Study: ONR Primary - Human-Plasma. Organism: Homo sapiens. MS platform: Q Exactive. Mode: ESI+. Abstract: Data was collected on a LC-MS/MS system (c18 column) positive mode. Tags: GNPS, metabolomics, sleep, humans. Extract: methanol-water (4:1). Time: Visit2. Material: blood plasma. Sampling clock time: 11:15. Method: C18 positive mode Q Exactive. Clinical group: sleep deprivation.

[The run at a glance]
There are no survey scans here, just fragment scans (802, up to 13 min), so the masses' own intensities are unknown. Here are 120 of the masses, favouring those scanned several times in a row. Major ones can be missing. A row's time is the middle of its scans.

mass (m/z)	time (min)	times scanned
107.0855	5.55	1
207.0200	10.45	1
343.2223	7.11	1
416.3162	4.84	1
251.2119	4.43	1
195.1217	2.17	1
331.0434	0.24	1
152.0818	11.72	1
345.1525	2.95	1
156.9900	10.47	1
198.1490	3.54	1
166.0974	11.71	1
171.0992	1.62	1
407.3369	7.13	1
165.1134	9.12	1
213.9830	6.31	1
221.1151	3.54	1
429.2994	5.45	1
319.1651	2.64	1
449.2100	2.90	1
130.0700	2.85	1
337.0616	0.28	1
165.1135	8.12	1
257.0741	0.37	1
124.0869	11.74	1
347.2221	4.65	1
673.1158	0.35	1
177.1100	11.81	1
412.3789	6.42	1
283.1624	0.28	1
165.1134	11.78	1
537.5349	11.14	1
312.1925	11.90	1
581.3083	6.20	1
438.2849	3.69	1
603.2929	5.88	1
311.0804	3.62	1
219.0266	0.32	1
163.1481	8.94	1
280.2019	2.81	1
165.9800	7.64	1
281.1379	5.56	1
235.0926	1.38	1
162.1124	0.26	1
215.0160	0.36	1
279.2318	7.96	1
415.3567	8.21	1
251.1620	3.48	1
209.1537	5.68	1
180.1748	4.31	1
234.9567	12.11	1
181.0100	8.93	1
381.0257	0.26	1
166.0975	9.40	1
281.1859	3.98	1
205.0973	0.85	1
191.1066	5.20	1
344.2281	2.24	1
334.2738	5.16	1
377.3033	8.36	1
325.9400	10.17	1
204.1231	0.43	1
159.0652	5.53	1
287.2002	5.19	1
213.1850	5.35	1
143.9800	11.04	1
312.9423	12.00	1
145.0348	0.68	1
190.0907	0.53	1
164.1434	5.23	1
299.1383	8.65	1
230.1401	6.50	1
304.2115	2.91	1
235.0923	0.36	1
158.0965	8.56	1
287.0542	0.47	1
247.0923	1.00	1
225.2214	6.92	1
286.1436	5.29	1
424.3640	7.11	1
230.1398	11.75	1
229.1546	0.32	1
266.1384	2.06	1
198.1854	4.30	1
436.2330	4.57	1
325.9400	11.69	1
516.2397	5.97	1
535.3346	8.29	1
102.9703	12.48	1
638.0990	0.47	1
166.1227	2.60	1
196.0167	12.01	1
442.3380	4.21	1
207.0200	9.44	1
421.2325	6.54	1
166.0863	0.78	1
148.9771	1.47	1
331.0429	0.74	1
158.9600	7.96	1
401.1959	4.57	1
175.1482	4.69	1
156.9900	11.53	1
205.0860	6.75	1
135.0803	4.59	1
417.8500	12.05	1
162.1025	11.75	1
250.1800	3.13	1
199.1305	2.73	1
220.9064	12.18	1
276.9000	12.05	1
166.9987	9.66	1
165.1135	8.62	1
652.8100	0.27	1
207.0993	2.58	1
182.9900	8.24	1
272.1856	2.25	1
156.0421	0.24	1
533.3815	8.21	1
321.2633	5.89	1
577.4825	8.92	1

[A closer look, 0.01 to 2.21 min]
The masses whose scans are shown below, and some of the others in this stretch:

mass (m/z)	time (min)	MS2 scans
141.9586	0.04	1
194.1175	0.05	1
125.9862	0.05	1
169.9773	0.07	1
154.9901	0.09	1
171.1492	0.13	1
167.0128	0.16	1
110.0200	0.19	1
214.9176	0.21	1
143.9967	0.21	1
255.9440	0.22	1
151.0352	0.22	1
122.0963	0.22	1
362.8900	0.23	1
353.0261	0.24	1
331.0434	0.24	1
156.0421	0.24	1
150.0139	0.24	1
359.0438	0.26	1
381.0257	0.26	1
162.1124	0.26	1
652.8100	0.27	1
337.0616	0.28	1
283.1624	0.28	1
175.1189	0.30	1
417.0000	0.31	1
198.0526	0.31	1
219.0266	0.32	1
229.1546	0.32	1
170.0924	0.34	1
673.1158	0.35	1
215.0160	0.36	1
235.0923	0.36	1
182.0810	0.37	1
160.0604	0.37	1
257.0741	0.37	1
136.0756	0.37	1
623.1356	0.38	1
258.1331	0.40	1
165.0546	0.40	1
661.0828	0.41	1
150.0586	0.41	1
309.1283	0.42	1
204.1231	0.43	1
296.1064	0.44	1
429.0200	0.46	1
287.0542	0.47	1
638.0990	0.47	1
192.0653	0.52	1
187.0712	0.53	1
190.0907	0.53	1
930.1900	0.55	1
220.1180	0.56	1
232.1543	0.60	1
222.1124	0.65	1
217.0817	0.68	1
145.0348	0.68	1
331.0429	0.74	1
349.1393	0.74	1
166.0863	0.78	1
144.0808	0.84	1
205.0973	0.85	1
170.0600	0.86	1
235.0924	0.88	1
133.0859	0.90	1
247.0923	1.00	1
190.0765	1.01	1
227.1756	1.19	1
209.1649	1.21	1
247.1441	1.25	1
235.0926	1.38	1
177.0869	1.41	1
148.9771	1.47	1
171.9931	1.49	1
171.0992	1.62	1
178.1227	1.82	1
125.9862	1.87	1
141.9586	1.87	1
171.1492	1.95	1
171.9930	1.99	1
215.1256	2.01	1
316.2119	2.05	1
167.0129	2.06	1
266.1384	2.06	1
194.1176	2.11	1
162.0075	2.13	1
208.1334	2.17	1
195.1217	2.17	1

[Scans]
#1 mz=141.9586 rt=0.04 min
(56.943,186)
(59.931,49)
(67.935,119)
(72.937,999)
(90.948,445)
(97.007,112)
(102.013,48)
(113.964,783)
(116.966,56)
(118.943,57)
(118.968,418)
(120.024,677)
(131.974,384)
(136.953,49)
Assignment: Reads as inorganic or metal-containing ion.

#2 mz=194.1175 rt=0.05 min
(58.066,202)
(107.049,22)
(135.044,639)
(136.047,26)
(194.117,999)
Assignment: Tentatively (4-carboxyphenyl)methyl-trimethylazanium, C[N+](C)(C)Cc1ccc(C(=O)O)cc1 or a related isomer (C11H16NO2, [M]+).
Annotated peaks:
  m/z 58.066 C3H8N+
  m/z 135.044 C8H7O2+ (loss of C3H9N)
  m/z 194.117 C11H16NO2+ (precursor)
Possible structures for C11H16NO2 [M]+ (probability):
  35% (4-carboxyphenyl)methyl-trimethylazanium, C[N+](C)(C)Cc1ccc(C(=O)O)cc1
  6% (3-carboxyphenyl)methyl-trimethylazanium, C[N+](C)(C)Cc1cccc(C(=O)O)c1
  59% none of these

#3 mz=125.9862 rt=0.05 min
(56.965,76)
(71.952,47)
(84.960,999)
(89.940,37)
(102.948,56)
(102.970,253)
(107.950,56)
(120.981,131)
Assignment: Probably not a sample metabolite as such: calcium adduct ion, CaC3H4NO2+.

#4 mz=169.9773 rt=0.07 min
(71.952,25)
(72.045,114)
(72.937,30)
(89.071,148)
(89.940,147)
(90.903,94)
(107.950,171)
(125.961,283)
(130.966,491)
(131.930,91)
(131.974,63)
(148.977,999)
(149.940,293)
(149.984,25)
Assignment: Reads as inorganic or metal-containing ion.

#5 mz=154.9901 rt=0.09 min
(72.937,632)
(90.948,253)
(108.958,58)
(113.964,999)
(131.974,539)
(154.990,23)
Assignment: Reads as inorganic or metal-containing ion.

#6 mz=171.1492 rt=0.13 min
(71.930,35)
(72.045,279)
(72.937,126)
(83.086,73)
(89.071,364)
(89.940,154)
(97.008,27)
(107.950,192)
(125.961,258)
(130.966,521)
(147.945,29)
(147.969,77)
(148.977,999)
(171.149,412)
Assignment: Tentative composition C9H19N2O+. Much of the strong signal is not assigned to this ion.

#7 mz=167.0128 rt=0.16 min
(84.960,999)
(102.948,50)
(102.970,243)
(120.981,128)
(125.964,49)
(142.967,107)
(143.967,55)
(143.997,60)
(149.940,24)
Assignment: Reads as inorganic or metal-containing ion.

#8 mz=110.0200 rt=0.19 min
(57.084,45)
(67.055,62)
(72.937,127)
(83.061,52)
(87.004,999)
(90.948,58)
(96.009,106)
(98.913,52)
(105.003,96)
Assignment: Reads as inorganic or metal-containing ion.

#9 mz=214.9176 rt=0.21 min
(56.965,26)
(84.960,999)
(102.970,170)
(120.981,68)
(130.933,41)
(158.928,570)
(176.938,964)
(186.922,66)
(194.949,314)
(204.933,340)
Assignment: Reads as inorganic or metal-containing ion.

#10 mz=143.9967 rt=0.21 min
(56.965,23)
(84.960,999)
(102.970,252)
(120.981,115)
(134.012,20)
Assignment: Probably not a sample metabolite as such: calcium adduct ion, CaC4H5N2Na+.

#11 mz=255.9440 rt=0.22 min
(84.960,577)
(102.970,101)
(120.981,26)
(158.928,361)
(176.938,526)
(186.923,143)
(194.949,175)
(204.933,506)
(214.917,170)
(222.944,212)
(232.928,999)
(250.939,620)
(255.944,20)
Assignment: Reads as inorganic or metal-containing ion.

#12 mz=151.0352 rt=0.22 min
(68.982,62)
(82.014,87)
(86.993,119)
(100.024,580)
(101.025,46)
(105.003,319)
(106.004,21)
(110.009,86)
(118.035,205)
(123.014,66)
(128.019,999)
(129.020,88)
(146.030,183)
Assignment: Probably not a sample metabolite as such: magnesium adduct ion, MgC5H7N2O2+.

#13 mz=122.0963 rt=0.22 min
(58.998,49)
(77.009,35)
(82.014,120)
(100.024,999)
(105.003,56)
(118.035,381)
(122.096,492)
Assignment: Tentative composition C8H12N+. Much of the strong signal is not assigned to this ion.

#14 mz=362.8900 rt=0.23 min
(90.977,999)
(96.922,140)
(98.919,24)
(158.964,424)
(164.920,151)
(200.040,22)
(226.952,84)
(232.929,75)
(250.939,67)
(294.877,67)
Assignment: Reads as inorganic or metal-containing ion.

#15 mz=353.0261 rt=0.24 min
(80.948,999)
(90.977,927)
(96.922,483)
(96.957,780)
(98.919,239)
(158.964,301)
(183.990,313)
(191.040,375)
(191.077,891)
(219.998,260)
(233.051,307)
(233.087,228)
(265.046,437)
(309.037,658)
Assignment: Probably not a sample metabolite as such: calcium adduct ion, CaC10H14N2O8Na+. This scan alone may not settle the call.

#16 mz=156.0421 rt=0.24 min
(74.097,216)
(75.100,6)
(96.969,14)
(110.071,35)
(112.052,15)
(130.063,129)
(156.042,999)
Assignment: Reads as inorganic or metal-containing ion. This scan alone may not settle the call.

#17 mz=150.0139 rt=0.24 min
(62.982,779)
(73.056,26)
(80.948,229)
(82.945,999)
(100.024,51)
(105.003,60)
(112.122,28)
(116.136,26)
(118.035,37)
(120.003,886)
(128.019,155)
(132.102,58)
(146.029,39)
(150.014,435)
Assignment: Precursor loses CH2O to 120.003.

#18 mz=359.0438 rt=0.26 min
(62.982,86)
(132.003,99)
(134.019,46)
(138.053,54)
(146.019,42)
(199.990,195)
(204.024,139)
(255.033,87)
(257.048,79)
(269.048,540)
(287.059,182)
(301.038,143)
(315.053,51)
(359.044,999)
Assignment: Formula candidates: C15H11N4O5S+ 0.18.

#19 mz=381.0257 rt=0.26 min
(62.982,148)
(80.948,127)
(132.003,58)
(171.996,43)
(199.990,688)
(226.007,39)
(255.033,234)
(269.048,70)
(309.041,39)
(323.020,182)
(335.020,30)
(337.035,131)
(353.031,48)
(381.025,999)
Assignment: Tentative composition C14H10ClF4N2O4+.
Annotated peaks:
  m/z 255.033 C11H9ClFN2O2+
  m/z 269.048 C12H9F2NO4+•
  m/z 309.041 C12H10ClF4N2O+ (loss of C2O3)
  m/z 323.020 C12H8ClF4N2O2+ (loss of C2H2O2)
  m/z 335.020 C13H8ClF4N2O2+ (loss of CH2O2)
  m/z 337.035 C13H10ClF4N2O2+ (loss of CO2)
  m/z 353.031 C13H10ClF4N2O3+ (loss of CO)
  m/z 381.025 C14H10ClF4N2O4+ (precursor)
Possible structures for C14H9ClF4N2O4 [M+H]+ (probability):
  23% flufenpyr, Cc1c(C(F)(F)F)cnn(-c2cc(OCC(=O)O)c(Cl)cc2F)c1=O
  77% none of these

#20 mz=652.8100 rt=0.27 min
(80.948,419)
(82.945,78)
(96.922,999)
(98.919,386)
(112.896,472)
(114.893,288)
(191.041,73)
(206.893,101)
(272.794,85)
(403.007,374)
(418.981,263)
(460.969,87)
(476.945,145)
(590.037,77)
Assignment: Reads as inorganic or metal-containing ion.

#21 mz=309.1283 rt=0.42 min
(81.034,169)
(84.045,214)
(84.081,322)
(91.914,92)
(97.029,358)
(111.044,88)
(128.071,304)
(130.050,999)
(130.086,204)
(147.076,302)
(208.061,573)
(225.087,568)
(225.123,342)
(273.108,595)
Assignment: Ion C11H21N2O8+, likely [M+H]+ of C11H20N2O8; structure open. Class: Carboxylic acids and derivatives.
Annotated peaks:
  m/z 81.034 C5H5O+
  m/z 84.045 C4H6NO+
  m/z 84.081 C5H10N+
  m/z 97.029 C5H5O2+
  m/z 111.044 C6H7O2+
  m/z 128.071 C6H10NO2+
  m/z 130.050 C5H8NO3+
  m/z 130.086 C6H12NO2+
  m/z 147.076 C5H11N2O3+
  m/z 208.061 C10H10NO4+
  m/z 225.087 C10H13N2O4+
  m/z 273.108 C11H17N2O6+ (loss of 2 H2O)
Possible structures for C11H20N2O8 [M+H]+ (probability):
  48% NC(=O)CCC(NCC(=O)C(O)C(O)C(O)CO)C(=O)O
  52% none of these

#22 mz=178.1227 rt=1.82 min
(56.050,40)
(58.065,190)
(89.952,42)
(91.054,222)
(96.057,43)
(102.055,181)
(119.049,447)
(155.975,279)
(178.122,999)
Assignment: Ion C11H16NO+, likely [M]+ of C11H16NO; structure open.
Annotated peaks:
  m/z 56.050 C3H6N+
  m/z 58.065 C3H8N+
  m/z 91.054 C7H7+ (loss of C4H9NO)
  m/z 119.049 C8H7O+ (loss of C3H9N)
  m/z 178.122 C11H16NO+ (precursor)
Possible structures for C11H16NO [M]+ (probability):
  18% (2-formylphenyl)methyl-trimethylazanium, C[N+](C)(C)Cc1ccccc1C=O
  14% trimethyl(phenacyl)azanium, C[N+](C)(C)CC(=O)c1ccccc1
  12% (3-formylphenyl)methyl-trimethylazanium, C[N+](C)(C)Cc1cccc(C=O)c1
  10% (4-formylphenyl)methyl-trimethylazanium, C[N+](C)(C)Cc1ccc(C=O)cc1
  46% none of these

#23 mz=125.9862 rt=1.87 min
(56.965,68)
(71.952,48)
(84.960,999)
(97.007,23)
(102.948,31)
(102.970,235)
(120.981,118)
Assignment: Probably not a sample metabolite as such: calcium adduct ion, CaC3H4NO2+.

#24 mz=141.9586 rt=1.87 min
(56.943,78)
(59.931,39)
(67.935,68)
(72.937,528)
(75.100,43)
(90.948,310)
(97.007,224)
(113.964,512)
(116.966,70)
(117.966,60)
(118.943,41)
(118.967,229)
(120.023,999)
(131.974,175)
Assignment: Reads as inorganic or metal-containing ion.

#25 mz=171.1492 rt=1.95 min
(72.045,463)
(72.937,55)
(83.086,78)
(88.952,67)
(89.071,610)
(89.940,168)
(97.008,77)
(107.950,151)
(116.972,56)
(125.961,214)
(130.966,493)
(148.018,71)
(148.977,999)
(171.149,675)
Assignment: Tentative composition C9H19N2O+.

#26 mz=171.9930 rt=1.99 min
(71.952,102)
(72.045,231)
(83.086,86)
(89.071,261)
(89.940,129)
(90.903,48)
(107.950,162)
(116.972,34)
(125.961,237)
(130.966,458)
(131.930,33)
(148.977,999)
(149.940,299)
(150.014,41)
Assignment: Reads as inorganic or metal-containing ion.

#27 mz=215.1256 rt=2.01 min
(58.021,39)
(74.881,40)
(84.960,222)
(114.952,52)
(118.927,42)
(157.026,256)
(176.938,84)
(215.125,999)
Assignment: Reads as inorganic or metal-containing ion. This scan alone may not settle the call.

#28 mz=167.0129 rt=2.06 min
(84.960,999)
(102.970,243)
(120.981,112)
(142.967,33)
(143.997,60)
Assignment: Reads as inorganic or metal-containing ion.

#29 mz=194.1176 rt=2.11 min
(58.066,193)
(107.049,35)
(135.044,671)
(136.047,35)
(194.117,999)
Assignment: Tentatively (4-carboxyphenyl)methyl-trimethylazanium, C[N+](C)(C)Cc1ccc(C(=O)O)cc1 or a related isomer (C11H16NO2, [M]+).
Annotated peaks:
  m/z 58.066 C3H8N+
  m/z 107.049 C7H7O+ (loss of C4H9NO)
  m/z 135.044 C8H7O2+ (loss of C3H9N)
  m/z 194.117 C11H16NO2+ (precursor)
Possible structures for C11H16NO2 [M]+ (probability):
  40% (4-carboxyphenyl)methyl-trimethylazanium, C[N+](C)(C)Cc1ccc(C(=O)O)cc1
  6% (3-carboxyphenyl)methyl-trimethylazanium, C[N+](C)(C)Cc1cccc(C(=O)O)c1
  54% none of these

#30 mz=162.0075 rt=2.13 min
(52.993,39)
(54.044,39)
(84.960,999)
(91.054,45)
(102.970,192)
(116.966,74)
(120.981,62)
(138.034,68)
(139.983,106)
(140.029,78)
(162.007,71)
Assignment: Reads as inorganic or metal-containing ion.

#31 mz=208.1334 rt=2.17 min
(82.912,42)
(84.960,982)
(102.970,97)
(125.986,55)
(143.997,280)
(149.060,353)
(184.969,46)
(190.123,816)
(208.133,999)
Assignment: Composition C12H18NO2+; not identified further. This scan alone may not settle the call.

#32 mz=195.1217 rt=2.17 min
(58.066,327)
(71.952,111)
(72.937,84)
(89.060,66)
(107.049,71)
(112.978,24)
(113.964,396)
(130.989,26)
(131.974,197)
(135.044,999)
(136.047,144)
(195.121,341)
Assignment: Tentative composition C11H16NO2+. What was isolated is the M+1 isotope of that ion.

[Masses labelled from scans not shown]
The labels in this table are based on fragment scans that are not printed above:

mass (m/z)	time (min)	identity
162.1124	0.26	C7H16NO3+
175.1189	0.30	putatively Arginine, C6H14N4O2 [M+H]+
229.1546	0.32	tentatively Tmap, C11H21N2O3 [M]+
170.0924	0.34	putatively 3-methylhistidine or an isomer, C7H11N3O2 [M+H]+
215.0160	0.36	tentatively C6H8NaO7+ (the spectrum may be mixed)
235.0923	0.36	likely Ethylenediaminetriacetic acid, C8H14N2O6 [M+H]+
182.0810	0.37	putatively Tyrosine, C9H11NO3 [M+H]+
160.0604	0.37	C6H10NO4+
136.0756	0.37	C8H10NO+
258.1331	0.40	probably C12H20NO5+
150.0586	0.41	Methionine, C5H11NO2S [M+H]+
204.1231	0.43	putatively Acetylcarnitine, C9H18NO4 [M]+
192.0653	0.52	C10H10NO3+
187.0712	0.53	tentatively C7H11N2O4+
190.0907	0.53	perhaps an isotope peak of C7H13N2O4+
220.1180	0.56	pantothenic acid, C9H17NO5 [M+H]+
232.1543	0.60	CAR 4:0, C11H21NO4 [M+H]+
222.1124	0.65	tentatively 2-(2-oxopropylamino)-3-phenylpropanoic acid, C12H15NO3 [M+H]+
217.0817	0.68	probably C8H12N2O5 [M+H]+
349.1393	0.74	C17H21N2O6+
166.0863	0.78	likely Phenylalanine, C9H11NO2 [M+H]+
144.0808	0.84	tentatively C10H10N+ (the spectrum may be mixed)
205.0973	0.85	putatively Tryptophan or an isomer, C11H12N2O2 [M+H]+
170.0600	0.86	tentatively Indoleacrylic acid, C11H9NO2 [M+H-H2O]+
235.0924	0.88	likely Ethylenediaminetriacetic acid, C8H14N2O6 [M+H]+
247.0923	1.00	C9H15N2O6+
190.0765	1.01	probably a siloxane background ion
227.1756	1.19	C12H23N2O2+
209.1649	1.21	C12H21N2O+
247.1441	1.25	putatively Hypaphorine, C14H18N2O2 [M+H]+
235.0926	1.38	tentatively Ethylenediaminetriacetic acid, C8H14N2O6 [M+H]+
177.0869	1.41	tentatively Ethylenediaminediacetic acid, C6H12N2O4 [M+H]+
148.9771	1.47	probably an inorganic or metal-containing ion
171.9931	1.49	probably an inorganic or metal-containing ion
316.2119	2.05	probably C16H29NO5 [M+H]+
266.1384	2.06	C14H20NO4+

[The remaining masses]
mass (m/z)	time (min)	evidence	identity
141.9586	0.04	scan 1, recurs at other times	probably an inorganic or metal-containing ion (perhaps background, or a peak's tail)
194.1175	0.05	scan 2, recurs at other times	tentatively (4-carboxyphenyl)methyl-trimethylazanium or an isomer, C11H16NO2 [M]+, usually a lab contaminant (perhaps background, or a peak's tail)
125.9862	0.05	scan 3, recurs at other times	probably a calcium adduct ion (perhaps background, or a peak's tail)
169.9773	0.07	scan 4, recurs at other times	probably an inorganic or metal-containing ion (perhaps background, or a peak's tail)
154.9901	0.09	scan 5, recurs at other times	probably an inorganic or metal-containing ion (perhaps background, or a peak's tail)
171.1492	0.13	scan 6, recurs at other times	tentatively C9H19N2O+ (the spectrum may be mixed) (perhaps background, or a peak's tail)
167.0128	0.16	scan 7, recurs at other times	probably an inorganic or metal-containing ion (perhaps background, or a peak's tail)
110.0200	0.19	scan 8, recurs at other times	probably an inorganic or metal-containing ion (perhaps background, or a peak's tail)
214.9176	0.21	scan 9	probably an inorganic or metal-containing ion
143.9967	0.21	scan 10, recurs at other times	probably a calcium adduct ion (perhaps background, or a peak's tail)
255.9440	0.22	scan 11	probably an inorganic or metal-containing ion
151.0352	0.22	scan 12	probably a magnesium adduct ion
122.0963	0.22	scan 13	tentatively C8H12N+ (the spectrum may be mixed)
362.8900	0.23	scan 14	probably an inorganic or metal-containing ion
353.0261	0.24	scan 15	probably a calcium adduct ion
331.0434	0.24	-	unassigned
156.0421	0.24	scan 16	probably an inorganic or metal-containing ion
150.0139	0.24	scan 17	unassigned
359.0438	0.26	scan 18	unassigned
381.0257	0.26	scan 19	tentatively C14H10ClF4N2O4+
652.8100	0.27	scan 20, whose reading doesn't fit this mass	unassigned
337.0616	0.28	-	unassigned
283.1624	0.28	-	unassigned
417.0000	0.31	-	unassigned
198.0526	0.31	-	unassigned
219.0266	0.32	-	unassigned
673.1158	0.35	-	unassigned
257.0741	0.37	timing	probably [M+Na]+ of the molecule that gives 235.0923 (likely Ethylenediaminetriacetic acid)
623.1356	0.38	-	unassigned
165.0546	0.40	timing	probably [M+H-NH3]+ of the molecule that gives 182.0810 (putatively Tyrosine)
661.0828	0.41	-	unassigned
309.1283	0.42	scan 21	probably C11H20N2O8 [M+H]+
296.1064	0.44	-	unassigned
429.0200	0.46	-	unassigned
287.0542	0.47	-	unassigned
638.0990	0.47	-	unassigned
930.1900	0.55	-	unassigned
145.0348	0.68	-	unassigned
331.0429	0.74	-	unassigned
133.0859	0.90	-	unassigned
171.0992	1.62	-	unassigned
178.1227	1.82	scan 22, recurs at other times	probably C11H16NO [M]+ (perhaps background, or a peak's tail)
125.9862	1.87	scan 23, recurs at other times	probably a calcium adduct ion (perhaps background, or a peak's tail)
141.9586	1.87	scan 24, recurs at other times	probably an inorganic or metal-containing ion (perhaps background, or a peak's tail)
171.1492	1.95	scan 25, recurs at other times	tentatively C9H19N2O+ (perhaps background, or a peak's tail)
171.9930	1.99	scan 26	probably an inorganic or metal-containing ion
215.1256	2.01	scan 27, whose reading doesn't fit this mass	unassigned
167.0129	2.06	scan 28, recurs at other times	probably an inorganic or metal-containing ion (perhaps background, or a peak's tail)
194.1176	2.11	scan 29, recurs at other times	tentatively (4-carboxyphenyl)methyl-trimethylazanium or an isomer, C11H16NO2 [M]+, usually a lab contaminant (perhaps background, or a peak's tail)
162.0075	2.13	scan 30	probably an inorganic or metal-containing ion
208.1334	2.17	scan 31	probably C12H18NO2+
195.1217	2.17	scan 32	perhaps an isotope peak of C11H16NO2+

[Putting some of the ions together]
- At 0.36 min, 2 masses probably come from one molecule, likely Ethylenediaminetriacetic acid (C8H14N2O6): 235.0923 [M+H]+ and 257.0741 [M+Na]+.
- At 0.37 min, 2 masses probably come from one molecule, putatively Tyrosine (C9H11NO3): 182.0810 [M+H]+ and 165.0546 [M+H-NH3]+.